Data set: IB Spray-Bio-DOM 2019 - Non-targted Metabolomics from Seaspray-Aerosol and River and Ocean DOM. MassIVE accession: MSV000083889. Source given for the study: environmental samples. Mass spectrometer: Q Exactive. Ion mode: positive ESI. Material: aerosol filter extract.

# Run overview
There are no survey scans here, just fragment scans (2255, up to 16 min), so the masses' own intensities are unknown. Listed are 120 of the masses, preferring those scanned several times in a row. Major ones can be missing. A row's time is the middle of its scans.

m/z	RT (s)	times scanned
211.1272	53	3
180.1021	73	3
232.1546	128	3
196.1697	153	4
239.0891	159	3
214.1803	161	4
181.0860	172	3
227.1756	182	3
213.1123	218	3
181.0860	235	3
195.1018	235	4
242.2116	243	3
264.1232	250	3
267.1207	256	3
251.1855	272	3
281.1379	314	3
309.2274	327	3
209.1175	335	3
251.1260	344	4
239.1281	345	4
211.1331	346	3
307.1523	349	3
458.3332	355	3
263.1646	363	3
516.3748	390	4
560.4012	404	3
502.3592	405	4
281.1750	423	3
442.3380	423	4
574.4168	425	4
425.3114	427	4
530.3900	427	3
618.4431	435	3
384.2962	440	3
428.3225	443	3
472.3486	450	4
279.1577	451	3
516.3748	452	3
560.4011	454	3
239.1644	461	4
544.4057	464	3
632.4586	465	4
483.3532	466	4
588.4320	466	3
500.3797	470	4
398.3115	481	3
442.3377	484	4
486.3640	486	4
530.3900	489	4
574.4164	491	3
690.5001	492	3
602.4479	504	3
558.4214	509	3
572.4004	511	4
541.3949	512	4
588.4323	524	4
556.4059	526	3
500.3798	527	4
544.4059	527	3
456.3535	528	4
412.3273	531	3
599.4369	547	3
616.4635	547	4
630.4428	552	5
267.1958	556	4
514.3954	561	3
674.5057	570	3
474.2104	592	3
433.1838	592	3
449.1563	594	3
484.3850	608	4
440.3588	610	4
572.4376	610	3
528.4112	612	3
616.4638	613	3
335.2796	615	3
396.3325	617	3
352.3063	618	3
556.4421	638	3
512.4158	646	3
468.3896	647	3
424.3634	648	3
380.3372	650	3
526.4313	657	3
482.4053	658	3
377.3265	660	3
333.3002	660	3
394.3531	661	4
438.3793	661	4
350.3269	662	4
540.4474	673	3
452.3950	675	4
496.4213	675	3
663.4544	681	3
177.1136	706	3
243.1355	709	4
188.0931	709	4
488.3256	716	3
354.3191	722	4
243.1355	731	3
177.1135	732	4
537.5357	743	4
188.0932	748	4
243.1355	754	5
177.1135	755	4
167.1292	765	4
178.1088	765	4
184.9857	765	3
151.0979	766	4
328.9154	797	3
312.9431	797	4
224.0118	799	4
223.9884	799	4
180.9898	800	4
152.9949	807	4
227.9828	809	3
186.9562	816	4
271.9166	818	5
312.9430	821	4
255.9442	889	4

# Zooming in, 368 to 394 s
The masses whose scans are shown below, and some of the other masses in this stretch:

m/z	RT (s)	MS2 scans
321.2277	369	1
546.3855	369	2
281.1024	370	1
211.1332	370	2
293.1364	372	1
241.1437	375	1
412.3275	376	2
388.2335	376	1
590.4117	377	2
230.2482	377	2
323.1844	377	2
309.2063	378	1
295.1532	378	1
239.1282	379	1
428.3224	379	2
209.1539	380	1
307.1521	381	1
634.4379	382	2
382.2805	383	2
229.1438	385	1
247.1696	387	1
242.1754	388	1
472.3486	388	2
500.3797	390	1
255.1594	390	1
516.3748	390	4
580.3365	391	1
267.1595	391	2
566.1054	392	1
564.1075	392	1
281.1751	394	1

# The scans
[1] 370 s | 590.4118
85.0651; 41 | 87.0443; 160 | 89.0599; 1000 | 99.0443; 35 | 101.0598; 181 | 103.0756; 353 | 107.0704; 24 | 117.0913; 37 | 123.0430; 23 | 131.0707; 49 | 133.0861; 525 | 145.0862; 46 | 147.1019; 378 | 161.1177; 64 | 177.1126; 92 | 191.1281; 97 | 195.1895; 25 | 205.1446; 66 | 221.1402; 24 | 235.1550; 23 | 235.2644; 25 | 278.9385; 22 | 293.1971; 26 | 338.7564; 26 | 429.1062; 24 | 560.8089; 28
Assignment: C27H60NO12+; most likely C27H56O12 as [M+NH4]+. No structure assigned. Confidence 0.95. Class: Organooxygen compounds.
Fragment ions:
  85.0651: C5H9O+
  87.0443: C4H7O2+
  89.0599: C4H9O2+
  101.0598: C5H9O2+
  103.0756: C5H11O2+
  131.0707: C6H11O3+
  133.0861: C6H13O3+
  145.0862: C7H13O3+
  147.1019: C7H15O3+
  161.1177: C8H17O3+
  177.1126: C8H17O4+
  191.1281: C9H19O4+
  205.1446: C10H21O4+

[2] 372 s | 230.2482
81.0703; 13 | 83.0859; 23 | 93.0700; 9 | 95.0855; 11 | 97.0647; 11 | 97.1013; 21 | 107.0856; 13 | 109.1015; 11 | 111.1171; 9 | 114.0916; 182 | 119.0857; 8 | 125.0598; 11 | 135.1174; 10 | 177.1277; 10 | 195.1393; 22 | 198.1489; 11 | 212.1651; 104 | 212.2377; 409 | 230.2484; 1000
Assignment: C14H32NO+; most likely C14H31NO as [M+H]+. No structure assigned. Confidence 0.87.
Fragment ions:
  83.0859: C6H11+
  97.1013: C7H13+
  212.2377: C14H30N+ loss of H2O
  230.2484: C14H32NO+ precursor

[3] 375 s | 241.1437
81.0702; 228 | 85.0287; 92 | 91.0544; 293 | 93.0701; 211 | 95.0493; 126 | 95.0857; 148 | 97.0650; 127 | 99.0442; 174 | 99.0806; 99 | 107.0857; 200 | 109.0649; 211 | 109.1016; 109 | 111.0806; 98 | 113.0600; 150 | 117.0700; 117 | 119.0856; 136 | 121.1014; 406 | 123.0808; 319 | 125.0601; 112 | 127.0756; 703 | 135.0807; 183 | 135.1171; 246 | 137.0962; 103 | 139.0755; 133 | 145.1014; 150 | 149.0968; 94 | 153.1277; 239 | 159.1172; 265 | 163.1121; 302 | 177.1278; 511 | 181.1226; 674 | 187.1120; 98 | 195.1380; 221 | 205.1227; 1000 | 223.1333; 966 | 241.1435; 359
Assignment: Ion formula C13H21O4+; adduct and structure open. Confidence 1.00.
Fragment ions:
  81.0702: C6H9+
  85.0287: C4H5O2+
  91.0544: C7H7+
  93.0701: C7H9+
  95.0493: C6H7O+
  95.0857: C7H11+
  97.0650: C6H9O+
  99.0442: C5H7O2+
  99.0806: C6H11O+
  107.0857: C8H11+
  109.0649: C7H9O+
  109.1016: C8H13+
  111.0806: C7H11O+
  113.0600: C6H9O2+
  117.0700: C9H9+
  119.0856: C9H11+
  121.1014: C9H13+
  123.0808: C8H11O+
  125.0601: C7H9O2+
  127.0756: C7H11O2+
  135.0807: C9H11O+
  135.1171: C10H15+
  137.0962: C9H13O+
  139.0755: C8H11O2+
  145.1014: C11H13+
  149.0968: C10H13O+ loss of C3H8O3
  153.1277: C10H17O+ loss of C3H4O3
  159.1172: C12H15+
  163.1121: C11H15O+ loss of C2H6O3
  177.1278: C12H17O+ loss of CH2O2 + H2O
  181.1226: C11H17O2+ loss of C2H4O2
  187.1120: C13H15O+ loss of 3 H2O
  195.1380: C12H19O2+ loss of CH2O2
  205.1227: C13H17O2+ loss of 2 H2O
  223.1333: C13H19O3+ loss of H2O
  241.1435: C13H21O4+ precursor

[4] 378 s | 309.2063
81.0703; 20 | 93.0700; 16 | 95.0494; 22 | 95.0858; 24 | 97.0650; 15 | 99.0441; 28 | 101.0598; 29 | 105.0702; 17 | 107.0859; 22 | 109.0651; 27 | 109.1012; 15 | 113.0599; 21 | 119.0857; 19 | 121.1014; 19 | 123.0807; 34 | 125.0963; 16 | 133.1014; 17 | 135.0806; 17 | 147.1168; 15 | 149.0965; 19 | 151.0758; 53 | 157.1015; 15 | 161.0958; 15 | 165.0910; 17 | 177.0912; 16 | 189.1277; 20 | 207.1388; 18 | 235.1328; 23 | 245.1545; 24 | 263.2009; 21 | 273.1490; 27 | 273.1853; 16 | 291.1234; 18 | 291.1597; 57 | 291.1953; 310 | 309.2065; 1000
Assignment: Ion formula C18H29O4+; adduct and structure open. Confidence 0.98.
Fragment ions:
  81.0703: C6H9+
  93.0700: C7H9+
  95.0494: C6H7O+
  95.0858: C7H11+
  97.0650: C6H9O+
  99.0441: C5H7O2+
  101.0598: C5H9O2+
  105.0702: C8H9+
  107.0859: C8H11+
  109.0651: C7H9O+
  109.1012: C8H13+
  113.0599: C6H9O2+
  119.0857: C9H11+
  121.1014: C9H13+
  123.0807: C8H11O+
  125.0963: C8H13O+
  133.1014: C10H13+
  135.0806: C9H11O+
  147.1168: C11H15+
  149.0965: C10H13O+
  151.0758: C9H11O2+
  157.1015: C12H13+
  161.0958: C11H13O+
  165.0910: C10H13O2+
  177.0912: C11H13O2+
  189.1277: C13H17O+
  207.1388: C13H19O2+
  235.1328: C14H19O3+ loss of C4H10O
  245.1545: C16H21O2+
  263.2009: C17H27O2+ loss of CH2O2
  273.1853: C18H25O2+ loss of 2 H2O
  291.1953: C18H27O3+ loss of H2O
  309.2065: C18H29O4+ precursor

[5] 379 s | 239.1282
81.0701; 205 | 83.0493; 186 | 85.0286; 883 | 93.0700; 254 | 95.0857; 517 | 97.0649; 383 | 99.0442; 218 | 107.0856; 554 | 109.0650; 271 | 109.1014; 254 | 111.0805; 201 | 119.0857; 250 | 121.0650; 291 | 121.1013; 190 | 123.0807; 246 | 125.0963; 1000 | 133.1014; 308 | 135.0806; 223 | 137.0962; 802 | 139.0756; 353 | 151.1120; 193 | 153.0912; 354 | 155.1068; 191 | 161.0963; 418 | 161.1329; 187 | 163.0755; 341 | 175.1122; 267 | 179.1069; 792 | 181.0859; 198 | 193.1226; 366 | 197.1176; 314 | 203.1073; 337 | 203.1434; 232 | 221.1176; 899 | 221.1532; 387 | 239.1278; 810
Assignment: C13H19O4+; most likely C13H18O4 as [M+H]+. No structure assigned. Confidence 0.95.
Fragment ions:
  81.0701: C6H9+
  83.0493: C5H7O+
  85.0286: C4H5O2+
  93.0700: C7H9+
  95.0857: C7H11+
  97.0649: C6H9O+
  99.0442: C5H7O2+
  107.0856: C8H11+
  109.0650: C7H9O+
  109.1014: C8H13+
  111.0805: C7H11O+
  119.0857: C9H11+
  121.0650: C8H9O+
  121.1013: C9H13+
  123.0807: C8H11O+
  125.0963: C8H13O+
  133.1014: C10H13+
  135.0806: C9H11O+
  137.0962: C9H13O+
  139.0756: C8H11O2+
  151.1120: C10H15O+ loss of C3H4O3
  153.0912: C9H13O2+ loss of C4H6O2
  155.1068: C9H15O2+ loss of C4H4O2
  161.0963: C11H13O+ loss of C2H6O3
  161.1329: C12H17+ loss of CH2O4
  163.0755: C10H11O2+ loss of C3H8O2
  175.1122: C12H15O+ loss of CH2O2 + H2O
  179.1069: C11H15O2+ loss of C2H4O2
  181.0859: C10H13O3+ loss of C3H6O
  193.1226: C12H17O2+ loss of CH2O2
  197.1176: C11H17O3+ loss of C2H2O
  203.1073: C13H15O2+ loss of 2 H2O
  221.1176: C13H17O3+ loss of H2O
  239.1278: C13H19O4+ precursor

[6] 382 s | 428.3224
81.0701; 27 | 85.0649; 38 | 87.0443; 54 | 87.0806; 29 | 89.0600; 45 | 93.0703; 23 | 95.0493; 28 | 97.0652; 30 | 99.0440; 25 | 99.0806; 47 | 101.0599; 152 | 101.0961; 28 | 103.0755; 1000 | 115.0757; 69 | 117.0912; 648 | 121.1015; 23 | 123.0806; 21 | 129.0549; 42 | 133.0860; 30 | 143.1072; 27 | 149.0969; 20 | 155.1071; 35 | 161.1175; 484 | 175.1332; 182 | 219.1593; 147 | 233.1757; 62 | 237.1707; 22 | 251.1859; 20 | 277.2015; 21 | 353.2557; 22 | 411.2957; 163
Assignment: C20H46NO8+; most likely C20H42O8 as [M+NH4]+. No structure assigned. Confidence 0.97. Class: Glycerolipids.
Fragment ions:
  87.0443: C4H7O2+
  89.0600: C4H9O2+
  99.0806: C6H11O+
  101.0599: C5H9O2+
  103.0755: C5H11O2+
  115.0757: C6H11O2+
  117.0912: C6H13O2+
  129.0549: C6H9O3+
  161.1175: C8H17O3+
  175.1332: C9H19O3+
  219.1593: C11H23O4+
  233.1757: C12H25O4+
  411.2957: C20H43O8+ loss of NH3

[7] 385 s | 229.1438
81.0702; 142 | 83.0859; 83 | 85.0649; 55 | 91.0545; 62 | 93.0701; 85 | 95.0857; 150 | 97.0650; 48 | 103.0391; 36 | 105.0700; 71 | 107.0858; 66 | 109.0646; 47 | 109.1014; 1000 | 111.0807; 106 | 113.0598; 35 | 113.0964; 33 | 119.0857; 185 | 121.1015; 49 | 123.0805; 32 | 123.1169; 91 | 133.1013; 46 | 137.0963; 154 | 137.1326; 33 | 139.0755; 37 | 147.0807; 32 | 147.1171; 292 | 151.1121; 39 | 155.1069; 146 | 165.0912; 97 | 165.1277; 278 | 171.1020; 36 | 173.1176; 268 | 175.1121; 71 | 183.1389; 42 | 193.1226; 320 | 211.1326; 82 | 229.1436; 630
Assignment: C12H21O4+; most likely C12H20O4 as [M+H]+. No structure assigned. Confidence 0.91.
Fragment ions:
  81.0702: C6H9+
  83.0859: C6H11+
  85.0649: C5H9O+
  91.0545: C7H7+
  93.0701: C7H9+
  95.0857: C7H11+
  97.0650: C6H9O+
  105.0700: C8H9+
  107.0858: C8H11+
  109.0646: C7H9O+
  109.1014: C8H13+
  111.0807: C7H11O+
  119.0857: C9H11+
  121.1015: C9H13+
  123.1169: C9H15+
  133.1013: C10H13+
  137.0963: C9H13O+ loss of C3H8O3
  147.1171: C11H15+
  155.1069: C9H15O2+ loss of C3H6O2
  165.0912: C10H13O2+
  165.1277: C11H17O+ loss of CH2O2 + H2O
  173.1176: C9H17O3+ loss of C3H4O
  175.1121: C12H15O+ loss of 3 H2O
  183.1389: C11H19O2+ loss of CH2O2
  193.1226: C12H17O2+ loss of 2 H2O
  211.1326: C12H19O3+ loss of H2O
  229.1436: C12H21O4+ precursor

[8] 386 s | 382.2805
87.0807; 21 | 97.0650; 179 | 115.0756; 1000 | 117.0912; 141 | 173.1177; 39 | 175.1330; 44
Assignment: C18H40NO7+; most likely C18H36O7 as [M+NH4]+. No structure assigned. Confidence 0.99. Class: Organooxygen compounds.
Fragment ions:
  97.0650: C6H9O+
  115.0756: C6H11O2+
  117.0912: C6H13O2+
  175.1330: C9H19O3+
Candidates for C18H36O7 [M+NH4]+, with the chance of each:
  7% CC(O)COC(C)COC(C)COC(C)COC(C)COCC1CO1 (in silico)
  4% CC(O)COC(C)COCC(C)OCC(C)OCC1COC(C)(C)O1
  3% CC(=O)COCC(C)OCC(C)OCC(C)OCC(C)OCC(C)O (in silico)
  86% something else

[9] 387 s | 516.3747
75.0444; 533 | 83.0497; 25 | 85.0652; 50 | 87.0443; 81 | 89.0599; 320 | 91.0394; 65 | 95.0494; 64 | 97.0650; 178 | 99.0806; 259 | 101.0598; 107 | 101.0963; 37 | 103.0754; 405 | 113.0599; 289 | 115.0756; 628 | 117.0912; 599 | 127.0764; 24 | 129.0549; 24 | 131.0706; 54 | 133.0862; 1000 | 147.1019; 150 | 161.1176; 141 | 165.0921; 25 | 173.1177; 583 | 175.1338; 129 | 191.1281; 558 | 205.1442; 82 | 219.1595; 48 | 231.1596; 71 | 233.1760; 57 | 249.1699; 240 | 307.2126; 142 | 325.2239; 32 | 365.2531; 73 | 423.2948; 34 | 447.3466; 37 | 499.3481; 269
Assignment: C24H54NO10+; most likely C24H50O10 as [M+NH4]+. No structure assigned. Confidence 0.94.
Fragment ions:
  75.0444: C3H7O2+
  85.0652: C5H9O+
  87.0443: C4H7O2+
  89.0599: C4H9O2+
  91.0394: C3H7O3+
  95.0494: C6H7O+
  97.0650: C6H9O+
  99.0806: C6H11O+
  101.0598: C5H9O2+
  103.0754: C5H11O2+
  113.0599: C6H9O2+
  115.0756: C6H11O2+
  117.0912: C6H13O2+
  131.0706: C6H11O3+
  133.0862: C6H13O3+
  147.1019: C7H15O3+
  161.1176: C8H17O3+
  173.1177: C9H17O3+
  175.1338: C9H19O3+
  191.1281: C9H19O4+
  205.1442: C10H21O4+
  219.1595: C11H23O4+
  231.1596: C12H23O4+
  233.1760: C12H25O4+
  249.1699: C12H25O5+
  499.3481: C24H51O10+ loss of NH3

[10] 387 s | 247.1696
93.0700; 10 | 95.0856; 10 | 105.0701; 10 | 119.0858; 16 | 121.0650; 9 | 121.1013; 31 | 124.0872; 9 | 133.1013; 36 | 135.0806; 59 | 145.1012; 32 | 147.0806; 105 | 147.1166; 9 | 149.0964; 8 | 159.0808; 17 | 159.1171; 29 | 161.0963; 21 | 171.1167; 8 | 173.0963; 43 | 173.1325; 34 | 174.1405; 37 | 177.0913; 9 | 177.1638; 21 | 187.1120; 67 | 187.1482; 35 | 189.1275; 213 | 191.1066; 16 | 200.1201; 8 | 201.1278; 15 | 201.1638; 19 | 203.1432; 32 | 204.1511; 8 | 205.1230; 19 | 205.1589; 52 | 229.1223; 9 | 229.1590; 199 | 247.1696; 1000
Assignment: Ion formula C16H23O2+; adduct and structure open. Confidence 1.00.
Fragment ions:
  93.0700: C7H9+
  95.0856: C7H11+
  105.0701: C8H9+
  119.0858: C9H11+
  121.0650: C8H9O+
  121.1013: C9H13+
  133.1013: C10H13+
  135.0806: C9H11O+
  145.1012: C11H13+
  147.0806: C10H11O+
  147.1166: C11H15+
  159.0808: C11H11O+ loss of C5H12O
  159.1171: C12H15+ loss of C4H8O2
  161.0963: C11H13O+ loss of C5H10O
  173.0963: C12H13O+ loss of C4H10O
  173.1325: C13H17+ loss of C3H6O2
  174.1405: C13H18+•
  177.0913: C11H13O2+ loss of C5H10
  177.1638: C13H21+ loss of C3H2O2
  187.1120: C13H15O+ loss of C3H8O
  187.1482: C14H19+ loss of C2H4O2
  189.1275: C13H17O+ loss of C3H6O
  191.1066: C12H15O2+ loss of C4H8
  201.1278: C14H17O+ loss of C2H6O
  201.1638: C15H21+ loss of CH2O2
  203.1432: C14H19O+ loss of C2H4O
  205.1230: C13H17O2+ loss of C3H6
  205.1589: C14H21O+ loss of C2H2O
  229.1590: C16H21O+ loss of H2O
  247.1696: C16H23O2+ precursor

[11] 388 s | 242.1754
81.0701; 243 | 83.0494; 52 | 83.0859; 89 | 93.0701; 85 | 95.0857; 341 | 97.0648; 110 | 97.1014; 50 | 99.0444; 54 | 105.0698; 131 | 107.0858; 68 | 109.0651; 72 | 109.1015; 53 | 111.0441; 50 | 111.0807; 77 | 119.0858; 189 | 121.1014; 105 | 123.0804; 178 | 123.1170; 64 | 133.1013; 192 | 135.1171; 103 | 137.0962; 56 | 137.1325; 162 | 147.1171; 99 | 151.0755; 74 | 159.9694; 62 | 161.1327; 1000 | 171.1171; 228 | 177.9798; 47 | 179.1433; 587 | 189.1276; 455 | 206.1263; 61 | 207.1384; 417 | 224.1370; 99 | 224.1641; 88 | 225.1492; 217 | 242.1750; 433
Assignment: Ion formula C13H24NO3+; adduct and structure open. Confidence 0.99.
Fragment ions:
  81.0701: C6H9+
  83.0494: C5H7O+
  83.0859: C6H11+
  93.0701: C7H9+
  95.0857: C7H11+
  97.0648: C6H9O+
  97.1014: C7H13+
  99.0444: C5H7O2+
  105.0698: C8H9+
  107.0858: C8H11+
  109.0651: C7H9O+
  109.1015: C8H13+
  111.0441: C6H7O2+
  111.0807: C7H11O+
  119.0858: C9H11+
  121.1014: C9H13+
  123.0804: C8H11O+
  123.1170: C9H15+
  133.1013: C10H13+
  135.1171: C10H15+
  137.0962: C9H13O+
  137.1325: C10H17+
  147.1171: C11H15+
  161.1327: C12H17+
  171.1171: C13H15+
  179.1433: C12H19O+ loss of CH5NO2
  189.1276: C13H17O+ loss of 2 H2O + NH3
  207.1384: C13H19O2+ loss of H2O + NH3
  224.1641: C13H22NO2+ loss of H2O
  225.1492: C13H21O3+ loss of NH3
  242.1750: C13H24NO3+ precursor

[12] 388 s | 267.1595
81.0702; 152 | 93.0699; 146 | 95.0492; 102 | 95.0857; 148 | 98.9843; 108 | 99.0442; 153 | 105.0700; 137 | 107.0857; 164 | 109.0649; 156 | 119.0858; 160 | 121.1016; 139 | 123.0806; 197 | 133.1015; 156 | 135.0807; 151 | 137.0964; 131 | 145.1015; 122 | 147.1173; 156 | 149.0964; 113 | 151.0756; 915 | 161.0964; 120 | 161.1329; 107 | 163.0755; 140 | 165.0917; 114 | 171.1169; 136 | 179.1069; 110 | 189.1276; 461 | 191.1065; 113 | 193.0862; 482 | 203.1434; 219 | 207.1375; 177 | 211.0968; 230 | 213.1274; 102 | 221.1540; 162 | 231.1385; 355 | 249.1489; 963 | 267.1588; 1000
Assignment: Ion formula C15H23O4+; adduct and structure open. Confidence 1.00.
Fragment ions:
  81.0702: C6H9+
  93.0699: C7H9+
  95.0492: C6H7O+
  95.0857: C7H11+
  99.0442: C5H7O2+
  105.0700: C8H9+
  107.0857: C8H11+
  109.0649: C7H9O+
  119.0858: C9H11+
  121.1016: C9H13+
  123.0806: C8H11O+
  133.1015: C10H13+
  135.0807: C9H11O+
  137.0964: C9H13O+
  145.1015: C11H13+
  147.1173: C11H15+
  149.0964: C10H13O+
  151.0756: C9H11O2+
  161.0964: C11H13O+
  161.1329: C12H17+
  163.0755: C10H11O2+
  165.0917: C10H13O2+
  171.1169: C13H15+
  179.1069: C11H15O2+ loss of C4H8O2
  189.1276: C13H17O+ loss of C2H6O3
  191.1065: C12H15O2+ loss of C3H8O2
  193.0862: C11H13O3+ loss of C4H10O
  203.1434: C14H19O+ loss of CH2O2 + H2O
  207.1375: C13H19O2+ loss of C2H4O2
  211.0968: C11H15O4+ loss of C4H8
  213.1274: C15H17O+ loss of 3 H2O
  221.1540: C14H21O2+ loss of CH2O2
  231.1385: C15H19O2+ loss of 2 H2O
  249.1489: C15H21O3+ loss of H2O
  267.1588: C15H23O4+ precursor

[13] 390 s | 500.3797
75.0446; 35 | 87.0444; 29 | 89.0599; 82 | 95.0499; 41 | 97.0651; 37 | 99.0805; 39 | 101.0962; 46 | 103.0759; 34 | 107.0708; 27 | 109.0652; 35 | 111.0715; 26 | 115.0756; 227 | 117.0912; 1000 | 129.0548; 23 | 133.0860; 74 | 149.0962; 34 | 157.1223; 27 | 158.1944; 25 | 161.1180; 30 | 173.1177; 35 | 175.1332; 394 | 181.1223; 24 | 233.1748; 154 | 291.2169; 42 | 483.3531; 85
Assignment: Likely PPG (8), CC(O)COC(C)COC(C)COC(C)COC(C)COC(C)COC(C)COC(C)CO (C24H50O9, [M+NH4]+). Confidence 0.75. Class: Organooxygen compounds.
Fragment ions:
  89.0599: C4H9O2+
  95.0499: C6H7O+
  101.0962: C6H13O+
  115.0756: C6H11O2+
  117.0912: C6H13O2+
  133.0860: C6H13O3+
  175.1332: C9H19O3+
  233.1748: C12H25O4+
  483.3531: C24H51O9+ loss of NH3
Candidates for C24H50O9 [M+NH4]+, with the chance of each:
  75% PPG (8), CC(O)COC(C)COC(C)COC(C)COC(C)COC(C)COC(C)COC(C)CO
  5% OCCCOCCCOCCCOCCCOCCCOCCCOCCCOCCCO
  4% CC(O)COC(C)COC(C)COC(C)COCC(C)OCC(C)OCC(C)OCC(C)O
  16% something else

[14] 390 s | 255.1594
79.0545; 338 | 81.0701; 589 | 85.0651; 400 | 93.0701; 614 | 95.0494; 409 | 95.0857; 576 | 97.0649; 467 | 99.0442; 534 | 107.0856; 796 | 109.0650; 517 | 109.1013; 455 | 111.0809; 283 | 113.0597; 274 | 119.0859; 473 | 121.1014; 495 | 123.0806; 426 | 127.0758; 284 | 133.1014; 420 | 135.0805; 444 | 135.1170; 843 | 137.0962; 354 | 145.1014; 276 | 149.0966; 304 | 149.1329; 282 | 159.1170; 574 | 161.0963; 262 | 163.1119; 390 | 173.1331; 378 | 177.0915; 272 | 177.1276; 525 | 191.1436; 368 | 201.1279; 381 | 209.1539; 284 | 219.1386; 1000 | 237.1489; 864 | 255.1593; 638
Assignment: C14H23O4+; most likely C14H22O4 as [M+H]+. No structure assigned. Confidence 0.79.
Fragment ions:
  79.0545: C6H7+
  81.0701: C6H9+
  85.0651: C5H9O+
  93.0701: C7H9+
  95.0494: C6H7O+
  95.0857: C7H11+
  97.0649: C6H9O+
  99.0442: C5H7O2+
  107.0856: C8H11+
  109.0650: C7H9O+
  109.1013: C8H13+
  111.0809: C7H11O+
  113.0597: C6H9O2+
  119.0859: C9H11+
  121.1014: C9H13+
  123.0806: C8H11O+
  127.0758: C7H11O2+
  133.1014: C10H13+
  135.0805: C9H11O+
  135.1170: C10H15+
  137.0962: C9H13O+
  145.1014: C11H13+
  149.0966: C10H13O+
  149.1329: C11H17+
  159.1170: C12H15+
  161.0963: C11H13O+
  163.1119: C11H15O+ loss of C3H8O3
  173.1331: C13H17+
  177.0915: C11H13O2+
  177.1276: C12H17O+ loss of C2H6O3
  191.1436: C13H19O+ loss of CH2O2 + H2O
  201.1279: C14H17O+ loss of 3 H2O
  209.1539: C13H21O2+ loss of CH2O2
  219.1386: C14H19O2+ loss of 2 H2O
  237.1489: C14H21O3+ loss of H2O
  255.1593: C14H23O4+ precursor

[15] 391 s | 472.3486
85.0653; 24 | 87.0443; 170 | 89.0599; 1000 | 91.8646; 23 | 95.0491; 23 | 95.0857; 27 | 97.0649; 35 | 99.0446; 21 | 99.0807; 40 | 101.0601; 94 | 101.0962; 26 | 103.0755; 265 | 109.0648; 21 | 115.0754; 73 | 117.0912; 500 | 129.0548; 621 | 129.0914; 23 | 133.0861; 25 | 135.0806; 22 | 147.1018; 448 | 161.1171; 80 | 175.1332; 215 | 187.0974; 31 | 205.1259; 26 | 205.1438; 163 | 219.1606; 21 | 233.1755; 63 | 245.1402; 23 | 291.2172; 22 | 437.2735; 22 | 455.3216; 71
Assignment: C22H50NO9+; most likely C22H46O9 as [M+NH4]+. No structure assigned. Confidence 0.94. Class: Organooxygen compounds.
Fragment ions:
  87.0443: C4H7O2+
  89.0599: C4H9O2+
  101.0601: C5H9O2+
  103.0755: C5H11O2+
  115.0754: C6H11O2+
  117.0912: C6H13O2+
  129.0548: C6H9O3+
  147.1018: C7H15O3+
  161.1171: C8H17O3+
  175.1332: C9H19O3+
  205.1438: C10H21O4+
  233.1755: C12H25O4+
  455.3216: C22H47O9+ loss of NH3
Candidates for C22H46O9 [M+NH4]+, with the chance of each:
  9% OCCCOCCCOCCCOCCCOCCCOCCCOCCOCCO (in silico)
  3% CC(CO)OCC(C)OCC(C)OCC(C)OCC(C)OCC(C)OCCOCCO (in silico)
  88% something else

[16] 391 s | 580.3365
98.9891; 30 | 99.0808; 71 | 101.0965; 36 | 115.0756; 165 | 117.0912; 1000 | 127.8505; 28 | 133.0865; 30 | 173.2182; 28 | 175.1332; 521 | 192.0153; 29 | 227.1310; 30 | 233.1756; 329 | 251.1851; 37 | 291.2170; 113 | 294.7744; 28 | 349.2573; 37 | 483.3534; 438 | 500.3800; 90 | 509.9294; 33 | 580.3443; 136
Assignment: Low-mass fragments fit 117.0912 C6H13O2+, 115.0756 C6H11O2+, 99.0808 C6H11O+. Formula: undetermined. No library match.

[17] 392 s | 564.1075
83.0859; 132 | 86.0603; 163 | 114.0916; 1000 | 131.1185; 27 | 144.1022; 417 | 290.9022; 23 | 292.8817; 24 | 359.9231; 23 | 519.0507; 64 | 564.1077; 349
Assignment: Low-mass fragments fit 144.1022 C7H14NO2+, 114.0916 C6H12NO+, 86.0603 C4H8NO+, 83.0859 C6H11+. Formula candidates: C16H27N3O17P+ 0.18. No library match.

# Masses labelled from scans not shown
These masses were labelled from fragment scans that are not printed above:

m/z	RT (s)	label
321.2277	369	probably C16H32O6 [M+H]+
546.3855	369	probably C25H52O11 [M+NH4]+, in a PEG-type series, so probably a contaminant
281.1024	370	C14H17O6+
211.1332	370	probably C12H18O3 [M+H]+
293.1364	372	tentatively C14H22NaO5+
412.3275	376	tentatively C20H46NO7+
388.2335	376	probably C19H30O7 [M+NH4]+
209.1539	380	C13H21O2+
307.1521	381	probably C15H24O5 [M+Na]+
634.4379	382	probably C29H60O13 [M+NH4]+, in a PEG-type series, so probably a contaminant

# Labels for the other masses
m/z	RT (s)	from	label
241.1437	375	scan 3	C13H21O4+
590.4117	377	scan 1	probably C27H56O12 [M+NH4]+, in a PEG-type series, so probably a contaminant
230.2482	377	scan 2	probably C14H31NO [M+H]+
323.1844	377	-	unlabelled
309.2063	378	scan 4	C18H29O4+
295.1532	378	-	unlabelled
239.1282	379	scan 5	probably C13H18O4 [M+H]+
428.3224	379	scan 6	probably C20H42O8 [M+NH4]+, in a PEG-type series, so probably a contaminant
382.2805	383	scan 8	probably C18H36O7 [M+NH4]+
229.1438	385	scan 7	probably C12H20O4 [M+H]+
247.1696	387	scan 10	C16H23O2+
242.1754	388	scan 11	C13H24NO3+
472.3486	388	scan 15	probably C22H46O9 [M+NH4]+, in a PEG-type series, so probably a contaminant
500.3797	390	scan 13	likely PPG (8), C24H50O9 [M+NH4]+, usually a lab contaminant
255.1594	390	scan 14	probably C14H22O4 [M+H]+
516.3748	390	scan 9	probably C24H50O10 [M+NH4]+, in a PEG-type series, so probably a contaminant
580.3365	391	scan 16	unlabelled
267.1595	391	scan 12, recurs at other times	C15H23O4+ (perhaps background, or a peak's tail)
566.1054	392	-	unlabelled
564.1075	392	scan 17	unlabelled
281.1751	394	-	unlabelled